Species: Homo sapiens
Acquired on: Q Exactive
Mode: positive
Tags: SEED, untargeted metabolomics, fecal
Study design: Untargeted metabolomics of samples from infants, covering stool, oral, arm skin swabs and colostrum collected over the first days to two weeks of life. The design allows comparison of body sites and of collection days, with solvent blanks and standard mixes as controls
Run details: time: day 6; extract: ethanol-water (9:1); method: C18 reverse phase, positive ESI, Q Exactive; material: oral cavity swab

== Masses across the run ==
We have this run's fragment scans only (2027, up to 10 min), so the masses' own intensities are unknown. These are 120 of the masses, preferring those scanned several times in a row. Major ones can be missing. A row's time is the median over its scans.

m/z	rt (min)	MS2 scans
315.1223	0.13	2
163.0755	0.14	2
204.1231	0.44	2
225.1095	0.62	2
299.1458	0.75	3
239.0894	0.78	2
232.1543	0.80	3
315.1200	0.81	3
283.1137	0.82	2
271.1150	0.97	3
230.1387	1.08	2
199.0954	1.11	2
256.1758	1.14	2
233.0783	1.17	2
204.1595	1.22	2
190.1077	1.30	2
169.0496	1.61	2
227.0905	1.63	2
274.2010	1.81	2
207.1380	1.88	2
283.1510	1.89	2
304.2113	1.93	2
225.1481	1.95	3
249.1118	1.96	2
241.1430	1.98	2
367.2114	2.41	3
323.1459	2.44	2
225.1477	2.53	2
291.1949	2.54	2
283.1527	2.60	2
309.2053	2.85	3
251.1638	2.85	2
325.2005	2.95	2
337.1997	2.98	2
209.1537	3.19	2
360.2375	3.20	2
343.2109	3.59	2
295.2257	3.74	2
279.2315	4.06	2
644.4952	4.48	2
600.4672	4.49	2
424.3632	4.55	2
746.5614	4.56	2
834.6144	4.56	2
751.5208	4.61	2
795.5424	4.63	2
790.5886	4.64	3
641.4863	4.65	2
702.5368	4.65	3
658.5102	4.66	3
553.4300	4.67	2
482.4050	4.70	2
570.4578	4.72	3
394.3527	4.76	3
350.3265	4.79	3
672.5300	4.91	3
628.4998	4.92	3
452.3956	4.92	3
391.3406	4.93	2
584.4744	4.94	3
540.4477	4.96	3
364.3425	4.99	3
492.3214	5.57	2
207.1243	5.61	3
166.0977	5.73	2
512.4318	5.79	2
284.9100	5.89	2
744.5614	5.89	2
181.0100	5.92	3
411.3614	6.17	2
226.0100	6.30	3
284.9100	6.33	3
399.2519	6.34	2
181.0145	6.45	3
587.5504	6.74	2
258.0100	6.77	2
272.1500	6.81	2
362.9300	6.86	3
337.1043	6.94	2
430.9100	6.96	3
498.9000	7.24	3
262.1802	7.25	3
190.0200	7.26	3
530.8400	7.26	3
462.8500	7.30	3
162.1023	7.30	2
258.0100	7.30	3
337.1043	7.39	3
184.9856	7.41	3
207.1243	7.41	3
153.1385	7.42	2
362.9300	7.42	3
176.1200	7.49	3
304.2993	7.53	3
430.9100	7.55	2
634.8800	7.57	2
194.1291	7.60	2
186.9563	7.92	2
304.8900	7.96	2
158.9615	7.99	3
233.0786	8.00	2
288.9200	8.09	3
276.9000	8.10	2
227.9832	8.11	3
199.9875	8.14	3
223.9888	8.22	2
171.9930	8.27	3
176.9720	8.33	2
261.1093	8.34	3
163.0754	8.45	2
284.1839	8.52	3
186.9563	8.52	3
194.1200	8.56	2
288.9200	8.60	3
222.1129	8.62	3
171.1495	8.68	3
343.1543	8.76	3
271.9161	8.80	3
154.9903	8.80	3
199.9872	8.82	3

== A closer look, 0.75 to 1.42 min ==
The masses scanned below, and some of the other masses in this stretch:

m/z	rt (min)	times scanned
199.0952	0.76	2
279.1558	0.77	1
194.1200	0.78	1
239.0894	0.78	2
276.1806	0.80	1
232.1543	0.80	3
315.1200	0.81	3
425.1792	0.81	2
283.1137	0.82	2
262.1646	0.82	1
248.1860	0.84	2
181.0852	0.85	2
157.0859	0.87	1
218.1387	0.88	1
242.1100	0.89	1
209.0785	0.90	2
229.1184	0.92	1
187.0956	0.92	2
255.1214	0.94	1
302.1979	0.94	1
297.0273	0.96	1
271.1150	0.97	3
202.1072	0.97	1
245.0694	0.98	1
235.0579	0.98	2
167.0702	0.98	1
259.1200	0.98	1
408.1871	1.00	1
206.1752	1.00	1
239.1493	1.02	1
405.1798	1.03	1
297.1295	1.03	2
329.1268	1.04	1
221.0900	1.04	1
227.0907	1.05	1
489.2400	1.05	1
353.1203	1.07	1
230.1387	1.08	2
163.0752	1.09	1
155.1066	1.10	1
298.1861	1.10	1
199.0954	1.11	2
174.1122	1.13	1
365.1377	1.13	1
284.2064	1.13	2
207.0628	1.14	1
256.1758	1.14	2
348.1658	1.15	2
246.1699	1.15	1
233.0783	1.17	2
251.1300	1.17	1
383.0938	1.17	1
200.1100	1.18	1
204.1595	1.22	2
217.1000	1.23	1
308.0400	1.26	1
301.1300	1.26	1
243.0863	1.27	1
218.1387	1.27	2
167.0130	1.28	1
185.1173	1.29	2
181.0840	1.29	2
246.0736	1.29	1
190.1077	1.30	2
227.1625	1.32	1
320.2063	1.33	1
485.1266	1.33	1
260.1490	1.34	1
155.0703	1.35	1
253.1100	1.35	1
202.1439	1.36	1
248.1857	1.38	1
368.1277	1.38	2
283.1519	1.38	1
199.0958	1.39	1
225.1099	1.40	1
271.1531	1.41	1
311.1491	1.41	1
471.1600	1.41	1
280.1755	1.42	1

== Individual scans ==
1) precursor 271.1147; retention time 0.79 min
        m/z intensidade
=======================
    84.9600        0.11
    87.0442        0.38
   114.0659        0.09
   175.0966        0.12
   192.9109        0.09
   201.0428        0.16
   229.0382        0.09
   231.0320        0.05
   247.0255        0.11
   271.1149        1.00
Ion formula probably C11H20NaO6+.

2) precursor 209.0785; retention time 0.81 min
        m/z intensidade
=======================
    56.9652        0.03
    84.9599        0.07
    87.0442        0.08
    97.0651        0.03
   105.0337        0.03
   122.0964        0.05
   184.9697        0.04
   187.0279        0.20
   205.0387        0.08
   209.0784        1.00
Ion formula probably C9H14NaO4+. This ion alone may not settle the call.

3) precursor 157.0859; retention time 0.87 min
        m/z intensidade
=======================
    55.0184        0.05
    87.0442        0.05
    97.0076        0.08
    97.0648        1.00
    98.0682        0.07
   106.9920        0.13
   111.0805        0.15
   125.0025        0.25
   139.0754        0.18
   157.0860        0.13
Ion C8H13O3+, likely [M+H]+ of C8H12O3; structure open. Confidence 0.87.
Possible structures for C8H12O3 [M+H]+ (probability): 0.14 6-(2-oxopropyl)oxan-2-one, CC(=O)CC1CCCC(=O)O1; 0.08 5-butanoyloxolan-2-one, CCCC(=O)C1CCC(=O)O1; 0.04 3-(3-oxobutyl)oxolan-2-one, CC(=O)CCC1CCOC1=O; 0.74 not listed
Assigned peaks: 55.0184: C3H3O+; 87.0442: C4H7O2+; 97.0648: C6H9O+; 111.0805: C7H11O+; 139.0754: C8H11O2+; 157.0860: C8H13O3+ (precursor)

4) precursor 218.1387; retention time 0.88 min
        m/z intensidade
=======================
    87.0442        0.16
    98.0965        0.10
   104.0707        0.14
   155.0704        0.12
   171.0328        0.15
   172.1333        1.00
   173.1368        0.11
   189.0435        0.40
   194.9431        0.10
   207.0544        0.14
Composition C10H20NO4+; not identified further. Confidence 1.00.
Assigned peaks: 87.0442: C4H7O2+; 98.0965: C6H12N+; 104.0707: C4H10NO2+; 155.0704: C8H11O3+; 172.1333: C9H18NO2+

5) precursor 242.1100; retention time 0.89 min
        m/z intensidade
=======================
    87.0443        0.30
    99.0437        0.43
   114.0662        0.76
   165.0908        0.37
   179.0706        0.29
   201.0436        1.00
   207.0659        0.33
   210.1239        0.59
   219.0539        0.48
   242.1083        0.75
By mass alone: 87.0443 C4H7O2+.

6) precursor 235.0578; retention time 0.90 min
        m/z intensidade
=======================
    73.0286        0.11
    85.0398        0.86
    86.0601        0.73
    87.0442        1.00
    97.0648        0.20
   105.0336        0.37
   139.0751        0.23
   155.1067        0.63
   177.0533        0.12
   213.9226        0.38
Likely iron adduct ion: FeC4H18N3O3Na+. A better scan would help confirm this. Confidence 0.78.

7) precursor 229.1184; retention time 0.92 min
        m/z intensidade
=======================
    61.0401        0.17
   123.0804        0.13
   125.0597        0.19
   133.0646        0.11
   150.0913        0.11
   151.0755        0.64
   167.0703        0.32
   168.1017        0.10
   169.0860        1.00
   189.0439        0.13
Ion C10H17N2O4+, likely [M+H]+ of C10H16N2O4; structure open. A better scan would help confirm this. Confidence 0.77.
Assigned peaks: 123.0804: C8H11O+; 125.0597: C7H9O2+; 133.0646: C9H9O+; 150.0913: C9H12NO+; 151.0755: C9H11O2+; 167.0703: C9H11O3+; 168.1017: C9H14NO2+; 169.0860: C9H13O3+

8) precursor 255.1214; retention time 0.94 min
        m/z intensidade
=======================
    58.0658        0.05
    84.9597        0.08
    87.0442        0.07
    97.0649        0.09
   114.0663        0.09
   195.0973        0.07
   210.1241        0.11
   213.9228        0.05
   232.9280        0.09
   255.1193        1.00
Ion formula probably C11H20NaO5+. A better scan would help confirm this.

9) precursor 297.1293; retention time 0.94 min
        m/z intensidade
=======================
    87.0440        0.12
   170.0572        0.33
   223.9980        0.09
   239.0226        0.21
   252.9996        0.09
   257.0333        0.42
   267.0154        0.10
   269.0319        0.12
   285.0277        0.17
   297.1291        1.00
By mass alone: 87.0440 C4H7O2+.

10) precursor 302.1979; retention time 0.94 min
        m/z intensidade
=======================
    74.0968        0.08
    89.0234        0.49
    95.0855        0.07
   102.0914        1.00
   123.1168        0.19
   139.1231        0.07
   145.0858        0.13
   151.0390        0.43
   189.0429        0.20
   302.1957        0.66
Ion formula probably C15H28NO5+. A better scan would help confirm this. Confidence 0.68.
Possible structures for C15H27NO5 [M+H]+ (probability): 0.32 CC1(C)CC(OC(=O)CCC(=O)O)CC(C)(C)N1CCO; 0.68 not listed
Assigned peaks: 74.0968: C4H12N+; 89.0234: C3H5O3+; 95.0855: C7H11+; 102.0914: C5H12NO+; 123.1168: C9H15+; 145.0858: C7H13O3+; 151.0390: C8H7O3+; 302.1957: C15H28NO5+ (precursor)

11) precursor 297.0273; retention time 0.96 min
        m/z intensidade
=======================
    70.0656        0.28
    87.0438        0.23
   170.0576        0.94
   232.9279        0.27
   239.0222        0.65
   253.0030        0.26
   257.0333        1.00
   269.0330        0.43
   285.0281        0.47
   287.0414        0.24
Losses from the precursor: CO to 269.0330. By mass alone: 87.0438 C4H7O2+, 70.0656 C4H8N+. Often a marker: 70.0656 (proline immonium); isomers are possible. Ranked ion formulas (unconfirmed): C11H10N2O6P+ 0.24; C12H10ClN2O5+ 0.16.

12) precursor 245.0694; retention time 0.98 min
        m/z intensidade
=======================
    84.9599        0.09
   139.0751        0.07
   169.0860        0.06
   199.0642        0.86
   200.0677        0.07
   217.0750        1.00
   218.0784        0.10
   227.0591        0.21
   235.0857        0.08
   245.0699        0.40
Reads as metal adduct ion. Confidence 0.85.

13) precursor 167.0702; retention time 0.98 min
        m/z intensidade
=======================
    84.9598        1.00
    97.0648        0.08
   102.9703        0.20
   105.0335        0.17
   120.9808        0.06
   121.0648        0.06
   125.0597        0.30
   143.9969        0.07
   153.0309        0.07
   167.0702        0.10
Composition C9H11O3+; not identified further. Much of the strong signal is not assigned to this ion.

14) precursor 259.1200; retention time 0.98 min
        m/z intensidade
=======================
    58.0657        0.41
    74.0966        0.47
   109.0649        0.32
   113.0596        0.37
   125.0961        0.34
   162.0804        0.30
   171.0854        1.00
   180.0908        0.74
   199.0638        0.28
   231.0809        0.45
By mass alone: 74.0966 C4H12N+, 58.0657 C3H8N+.

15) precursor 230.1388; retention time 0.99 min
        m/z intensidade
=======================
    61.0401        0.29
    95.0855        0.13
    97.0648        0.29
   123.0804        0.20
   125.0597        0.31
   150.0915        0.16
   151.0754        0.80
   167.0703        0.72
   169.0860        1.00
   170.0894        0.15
Ion C11H20NO4+, likely [M+NH4]+ of C11H16O4; structure open. Confidence 0.97.
Assigned peaks: 95.0855: C7H11+; 97.0648: C6H9O+; 123.0804: C8H11O+; 125.0597: C7H9O2+; 150.0915: C9H12NO+; 151.0754: C9H11O2+; 167.0703: C9H11O3+; 169.0860: C9H13O3+

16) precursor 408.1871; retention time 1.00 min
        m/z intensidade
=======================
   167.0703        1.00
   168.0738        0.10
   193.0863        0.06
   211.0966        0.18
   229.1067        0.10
[M+NH4]+ of C17H26O10; a weak lead is COc1cc(CC(O)CO)cc(OC)c1OC1OC(CO)C(O)C(O)C1O or something close to it. Confidence 0.53.
Assigned peaks: 167.0703: C9H11O3+; 193.0863: C11H13O3+; 211.0966: C11H15O4+; 229.1067: C11H17O5+

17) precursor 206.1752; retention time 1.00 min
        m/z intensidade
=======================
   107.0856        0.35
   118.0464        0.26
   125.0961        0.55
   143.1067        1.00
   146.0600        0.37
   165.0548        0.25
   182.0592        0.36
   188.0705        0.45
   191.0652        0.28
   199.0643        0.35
Ion C10H24NO3+, likely [M+NH4]+ of C10H20O3; structure open. Much of the strong signal is not assigned to this ion.

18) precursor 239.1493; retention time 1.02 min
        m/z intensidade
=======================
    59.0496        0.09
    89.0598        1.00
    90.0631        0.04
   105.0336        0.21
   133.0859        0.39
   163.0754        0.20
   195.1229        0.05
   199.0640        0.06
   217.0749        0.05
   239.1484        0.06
Likely pentaethylene glycol, OCCOCCOCCOCCOCCO or a close isomer (C10H22O6, [M+H]+). Confidence 0.73. Class: Organooxygen compounds.
Possible structures for C10H22O6 [M+H]+ (probability): 0.45 pentaethylene glycol, OCCOCCOCCOCCOCCO; 0.55 not listed
Assigned peaks: 59.0496: C3H7O+; 89.0598: C4H9O2+; 105.0336: C7H5O+; 133.0859: C6H13O3+; 195.1229: C8H19O5+; 239.1484: C10H23O6+ (precursor)

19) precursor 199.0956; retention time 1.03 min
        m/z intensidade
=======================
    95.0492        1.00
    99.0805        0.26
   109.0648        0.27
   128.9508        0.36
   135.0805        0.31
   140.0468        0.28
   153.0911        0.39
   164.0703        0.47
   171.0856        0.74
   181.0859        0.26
Ion C10H15O4+, likely [M+H]+ of C10H14O4; structure open. Confidence 0.95.
Assigned peaks: 95.0492: C6H7O+; 99.0805: C6H11O+; 109.0648: C7H9O+; 135.0805: C9H11O+; 140.0468: C7H8O3+•; 153.0911: C9H13O2+; 181.0859: C10H13O3+

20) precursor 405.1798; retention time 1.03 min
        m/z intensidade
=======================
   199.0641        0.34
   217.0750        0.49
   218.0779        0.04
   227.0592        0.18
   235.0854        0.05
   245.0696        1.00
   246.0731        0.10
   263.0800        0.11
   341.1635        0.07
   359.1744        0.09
Ranked ion formulas (unconfirmed): C16H29N4O6S+ 0.14.

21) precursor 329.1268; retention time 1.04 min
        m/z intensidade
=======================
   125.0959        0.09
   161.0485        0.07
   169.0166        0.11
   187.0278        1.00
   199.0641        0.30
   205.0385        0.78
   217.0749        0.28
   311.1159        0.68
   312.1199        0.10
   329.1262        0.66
Losses from the precursor: H2O to 311.1159.

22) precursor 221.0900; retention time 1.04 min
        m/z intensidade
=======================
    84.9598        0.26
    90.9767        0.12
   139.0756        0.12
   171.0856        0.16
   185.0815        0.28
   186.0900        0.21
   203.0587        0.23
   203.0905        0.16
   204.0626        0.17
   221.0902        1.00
Losses from the precursor: NH3 to 204.0626.

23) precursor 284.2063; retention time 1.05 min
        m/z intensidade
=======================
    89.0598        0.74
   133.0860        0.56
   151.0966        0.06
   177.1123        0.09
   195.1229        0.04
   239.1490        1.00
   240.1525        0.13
[M+NH4]+ of C12H26O6; best candidate, uncertain: 3,6,9,12,15-Pentaoxaheptadecan-1-ol, CCOCCOCCOCCOCCOCCO. Confidence 0.55. Class: Organooxygen compounds.
Possible structures for C12H26O6 [M+NH4]+ (probability): 0.55 3,6,9,12,15-Pentaoxaheptadecan-1-ol, CCOCCOCCOCCOCCOCCO; 0.45 not listed
Assigned peaks: 89.0598: C4H9O2+; 133.0860: C6H13O3+; 151.0966: C6H15O4+; 195.1229: C8H19O5+; 239.1490: C10H23O6+

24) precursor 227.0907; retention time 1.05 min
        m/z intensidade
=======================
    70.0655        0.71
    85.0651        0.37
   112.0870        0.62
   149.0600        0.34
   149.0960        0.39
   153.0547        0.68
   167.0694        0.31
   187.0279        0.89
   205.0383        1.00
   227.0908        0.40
Losses from the precursor: C2H4O2 to 167.0694. By mass alone: 70.0655 C4H8N+. Often a marker: 70.0655 (proline immonium); isomers are possible.

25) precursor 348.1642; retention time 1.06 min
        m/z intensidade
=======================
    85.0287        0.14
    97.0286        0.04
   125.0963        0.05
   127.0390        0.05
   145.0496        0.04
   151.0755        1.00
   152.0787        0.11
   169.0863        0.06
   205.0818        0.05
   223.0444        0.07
Likely COc1cc(CCO)ccc1OC1OC(CO)C(O)C(O)C1O or a close isomer (C15H22O8, [M+NH4]+). Confidence 0.79. Class: Organooxygen compounds.
Possible structures for C15H22O8 [M+NH4]+ (probability): 0.12 COc1cc(CCO)ccc1OC1OC(CO)C(O)C(O)C1O; 0.08 COc1cc(CCOC2OC(CO)C(O)C(O)C2O)ccc1O; 0.03 COc1ccc(CCO)cc1OC1OC(CO)C(O)C(O)C1O (in silico); 0.77 not listed
Assigned peaks: 85.0287: C4H5O2+; 97.0286: C5H5O2+; 125.0963: C8H13O+; 127.0390: C6H7O3+; 145.0496: C6H9O4+; 151.0755: C9H11O2+; 169.0863: C9H13O3+; 223.0444: C7H11O8+

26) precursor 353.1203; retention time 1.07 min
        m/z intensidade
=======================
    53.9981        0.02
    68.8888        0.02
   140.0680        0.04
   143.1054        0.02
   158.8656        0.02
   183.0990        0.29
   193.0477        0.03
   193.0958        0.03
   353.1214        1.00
Elutes with scan 25, and together they fit one molecule, C15H22O8, as [M+NH4]+ there and [M+Na]+ here. So this ion is probably C15H22NaO8+.
Assigned peaks: 183.0990: C8H16NaO3+; 193.0477: C8H10NaO4+; 353.1214: C15H22NaO8+ (precursor)

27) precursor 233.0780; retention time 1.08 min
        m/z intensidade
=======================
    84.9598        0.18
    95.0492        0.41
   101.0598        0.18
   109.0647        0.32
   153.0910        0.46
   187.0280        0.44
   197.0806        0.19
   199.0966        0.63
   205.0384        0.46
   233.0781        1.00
Ion formula probably C11H14NaO4+. A better scan would help confirm this. Confidence 0.87.
Assigned peaks: 95.0492: C6H7O+; 101.0598: C5H9O2+; 109.0647: C7H9O+; 153.0910: C9H13O2+; 197.0806: C10H13O4+; 233.0781: C11H14NaO4+ (precursor)

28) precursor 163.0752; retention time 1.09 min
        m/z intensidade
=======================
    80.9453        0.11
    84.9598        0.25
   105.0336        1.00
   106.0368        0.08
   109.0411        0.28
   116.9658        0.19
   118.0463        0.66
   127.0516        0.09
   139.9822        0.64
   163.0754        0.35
Composition C10H11O2+; not identified further. Much of the strong signal is not assigned to this ion.

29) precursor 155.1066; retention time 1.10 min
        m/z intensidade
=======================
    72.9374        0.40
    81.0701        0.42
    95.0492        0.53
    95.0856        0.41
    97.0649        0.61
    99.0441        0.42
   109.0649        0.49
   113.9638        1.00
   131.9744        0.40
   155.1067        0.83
Ion C9H15O2+, likely [M+H]+ of C9H14O2; structure open. Confidence 0.95.
Possible structures for C9H14O2 [M+H]+ (probability): 0.06 4-methyloct-3-ene-2,7-dione, CC(=O)C=C(C)CCC(C)=O; 0.06 3-methyloct-3-ene-2,7-dione, CC(=O)CCC=C(C)C(C)=O; 0.88 not listed
Assigned peaks: 81.0701: C6H9+; 95.0492: C6H7O+; 95.0856: C7H11+; 97.0649: C6H9O+; 99.0441: C5H7O2+; 109.0649: C7H9O+; 155.1067: C9H15O2+ (precursor)

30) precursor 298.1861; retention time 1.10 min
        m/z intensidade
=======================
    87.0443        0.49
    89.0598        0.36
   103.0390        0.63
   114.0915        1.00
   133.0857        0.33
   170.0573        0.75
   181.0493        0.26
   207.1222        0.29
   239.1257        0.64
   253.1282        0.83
Ion formula probably C12H28NO7+. Confidence 0.81.
Assigned peaks: 87.0443: C4H7O2+; 89.0598: C4H9O2+; 103.0390: C4H7O3+; 133.0857: C6H13O3+; 207.1222: C9H19O5+; 253.1282: C10H21O7+

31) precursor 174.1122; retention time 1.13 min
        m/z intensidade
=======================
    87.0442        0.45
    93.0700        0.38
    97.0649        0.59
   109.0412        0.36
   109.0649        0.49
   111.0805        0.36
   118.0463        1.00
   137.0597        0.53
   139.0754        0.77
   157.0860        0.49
Ion C8H16NO3+, likely [M+NH4]+ of C8H12O3; structure open. Confidence 0.95.
Assigned peaks: 87.0442: C4H7O2+; 93.0700: C7H9+; 97.0649: C6H9O+; 109.0649: C7H9O+; 111.0805: C7H11O+; 139.0754: C8H11O2+; 157.0860: C8H13O3+

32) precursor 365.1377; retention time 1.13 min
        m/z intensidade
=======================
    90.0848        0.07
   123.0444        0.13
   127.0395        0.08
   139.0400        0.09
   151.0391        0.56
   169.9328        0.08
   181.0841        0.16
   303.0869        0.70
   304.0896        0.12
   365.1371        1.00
Ion formula probably C20H22NaO5+. A better scan would help confirm this. Confidence 0.67.
Assigned peaks: 123.0444: C7H7O2+; 127.0395: C6H7O3+; 139.0400: C7H7O3+; 151.0391: C8H7O3+; 181.0841: C8H14NaO3+; 365.1371: C20H22NaO5+ (precursor)

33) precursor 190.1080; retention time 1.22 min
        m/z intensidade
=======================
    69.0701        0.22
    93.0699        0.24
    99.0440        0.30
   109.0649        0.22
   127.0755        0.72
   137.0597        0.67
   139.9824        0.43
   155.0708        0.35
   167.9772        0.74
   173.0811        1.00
Ion C8H16NO4+, likely [M+NH4]+ of C8H12O4; structure open. Confidence 0.97.
Assigned peaks: 69.0701: C5H9+; 93.0699: C7H9+; 99.0440: C5H7O2+; 109.0649: C7H9O+; 127.0755: C7H11O2+; 137.0597: C8H9O2+; 155.0708: C8H11O3+; 173.0811: C8H13O4+

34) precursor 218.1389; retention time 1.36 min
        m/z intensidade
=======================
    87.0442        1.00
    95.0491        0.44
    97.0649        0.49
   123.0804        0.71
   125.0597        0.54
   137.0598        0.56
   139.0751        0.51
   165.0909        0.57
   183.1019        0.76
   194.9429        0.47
Ion C10H20NO4+, likely [M+NH4]+ of C10H16O4; structure open. Confidence 0.93.
Assigned peaks: 87.0442: C4H7O2+; 95.0491: C6H7O+; 97.0649: C6H9O+; 123.0804: C8H11O+; 125.0597: C7H9O2+; 137.0598: C8H9O2+; 139.0751: C8H11O2+; 165.0909: C10H13O2+; 183.1019: C10H15O3+

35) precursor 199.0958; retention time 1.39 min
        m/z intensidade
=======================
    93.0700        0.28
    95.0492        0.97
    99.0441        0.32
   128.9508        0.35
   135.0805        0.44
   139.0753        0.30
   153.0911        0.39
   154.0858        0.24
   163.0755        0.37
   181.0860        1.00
Composition C10H15O4+; not identified further. Confidence 1.00.
Assigned peaks: 93.0700: C7H9+; 95.0492: C6H7O+; 99.0441: C5H7O2+; 135.0805: C9H11O+; 139.0753: C8H11O2+; 153.0911: C9H13O2+; 163.0755: C10H11O2+; 181.0860: C10H13O3+

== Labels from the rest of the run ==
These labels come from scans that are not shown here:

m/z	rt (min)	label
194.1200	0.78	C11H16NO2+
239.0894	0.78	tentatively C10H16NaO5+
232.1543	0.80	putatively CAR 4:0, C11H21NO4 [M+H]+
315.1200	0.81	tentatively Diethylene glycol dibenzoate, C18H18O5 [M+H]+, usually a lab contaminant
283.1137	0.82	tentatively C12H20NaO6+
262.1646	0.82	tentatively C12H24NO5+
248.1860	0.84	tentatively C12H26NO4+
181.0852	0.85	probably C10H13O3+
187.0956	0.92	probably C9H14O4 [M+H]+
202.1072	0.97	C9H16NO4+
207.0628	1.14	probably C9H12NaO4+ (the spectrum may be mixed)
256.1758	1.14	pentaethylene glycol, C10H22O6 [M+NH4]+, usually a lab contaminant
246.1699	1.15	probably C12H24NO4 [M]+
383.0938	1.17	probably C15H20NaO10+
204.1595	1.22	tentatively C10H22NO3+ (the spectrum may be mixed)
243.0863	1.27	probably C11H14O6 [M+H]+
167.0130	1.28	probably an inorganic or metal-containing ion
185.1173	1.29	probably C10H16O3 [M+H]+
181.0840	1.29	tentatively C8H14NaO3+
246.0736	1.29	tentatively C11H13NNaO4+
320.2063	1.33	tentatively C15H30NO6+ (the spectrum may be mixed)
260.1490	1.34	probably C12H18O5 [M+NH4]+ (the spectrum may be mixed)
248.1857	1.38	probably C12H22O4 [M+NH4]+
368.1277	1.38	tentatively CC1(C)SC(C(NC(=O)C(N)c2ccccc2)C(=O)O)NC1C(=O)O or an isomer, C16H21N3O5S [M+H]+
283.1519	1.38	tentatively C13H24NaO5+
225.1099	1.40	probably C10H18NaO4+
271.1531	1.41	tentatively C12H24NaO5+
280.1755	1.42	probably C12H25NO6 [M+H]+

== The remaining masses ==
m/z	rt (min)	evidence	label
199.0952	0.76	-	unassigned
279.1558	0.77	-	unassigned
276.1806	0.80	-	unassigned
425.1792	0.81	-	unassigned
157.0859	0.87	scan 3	probably C8H12O3 [M+H]+
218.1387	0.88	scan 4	C10H20NO4+
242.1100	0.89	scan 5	unassigned
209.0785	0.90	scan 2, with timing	probably [M+Na]+ of the molecule that gives 187.0956 (C9H14O4)
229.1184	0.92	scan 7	probably C10H16N2O4 [M+H]+
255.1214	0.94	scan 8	tentatively C11H20NaO5+
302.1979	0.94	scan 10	tentatively C15H28NO5+
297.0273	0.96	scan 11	unassigned
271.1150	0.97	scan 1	tentatively C11H20NaO6+
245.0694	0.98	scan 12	probably a metal adduct ion
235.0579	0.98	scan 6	probably an iron adduct ion
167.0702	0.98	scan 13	probably C9H11O3+ (the spectrum may be mixed)
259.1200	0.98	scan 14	unassigned
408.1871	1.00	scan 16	tentatively COc1cc(CC(O)CO)cc(OC)c1OC1OC(CO)C(O)C(O)C1O or an isomer, C17H26O10 [M+NH4]+
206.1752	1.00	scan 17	probably C10H20O3 [M+NH4]+ (the spectrum may be mixed)
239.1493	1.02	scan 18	likely pentaethylene glycol or an isomer, C10H22O6 [M+H]+, usually a lab contaminant
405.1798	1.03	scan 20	unassigned
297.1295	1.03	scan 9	unassigned
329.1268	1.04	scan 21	unassigned
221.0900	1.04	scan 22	unassigned
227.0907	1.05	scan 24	unassigned
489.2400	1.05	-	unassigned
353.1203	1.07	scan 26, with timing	probably [M+Na]+ of the molecule that gives 348.1658 (likely COc1cc(CCO)ccc1OC1OC(CO)C(O)C(O)C1O or an isomer)
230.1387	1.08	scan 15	probably C11H16O4 [M+NH4]+
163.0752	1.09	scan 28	probably C10H11O2+ (the spectrum may be mixed)
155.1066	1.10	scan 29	probably C9H14O2 [M+H]+
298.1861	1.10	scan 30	tentatively C12H28NO7+
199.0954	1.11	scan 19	probably C10H14O4 [M+H]+
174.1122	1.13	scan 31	probably C8H12O3 [M+NH4]+
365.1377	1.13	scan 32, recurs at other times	tentatively C20H22NaO5+ (perhaps background, or a peak's tail)
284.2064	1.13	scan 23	tentatively 3,6,9,12,15-Pentaoxaheptadecan-1-ol, C12H26O6 [M+NH4]+, usually a lab contaminant
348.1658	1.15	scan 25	likely COc1cc(CCO)ccc1OC1OC(CO)C(O)C(O)C1O or an isomer, C15H22O8 [M+NH4]+
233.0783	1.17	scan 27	tentatively C11H14NaO4+
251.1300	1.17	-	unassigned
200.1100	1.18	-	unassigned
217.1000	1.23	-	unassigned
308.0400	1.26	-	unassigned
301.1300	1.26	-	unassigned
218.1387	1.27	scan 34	probably C10H16O4 [M+NH4]+
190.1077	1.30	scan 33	probably C8H12O4 [M+NH4]+
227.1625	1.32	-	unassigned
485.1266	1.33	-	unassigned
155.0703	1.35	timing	probably [M+H-H2O]+ of the molecule that gives 190.1077 (C8H12O4)
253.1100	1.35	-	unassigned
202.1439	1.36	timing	probably [M+NH4]+ of the molecule that gives 185.1173 (C10H16O3)
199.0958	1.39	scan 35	C10H15O4+
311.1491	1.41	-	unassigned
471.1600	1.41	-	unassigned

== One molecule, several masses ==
- At 0.92 min, 2 masses probably come from one molecule, C9H14O4: 187.0956 [M+H]+ and 209.0785 [M+Na]+.
- At 1.15 min, 2 masses probably come from one molecule, likely COc1cc(CCO)ccc1OC1OC(CO)C(O)C(O)C1O or an isomer (C15H22O8): 348.1658 [M+NH4]+ and 353.1203 [M+Na]+.
- At 1.29 min, 2 masses probably come from one molecule, C10H16O3: 185.1173 [M+H]+ and 202.1439 [M+NH4]+.
- At 1.30 min, 2 masses probably come from one molecule, C8H12O4: 190.1077 [M+NH4]+ and 155.0703 [M+H-H2O]+.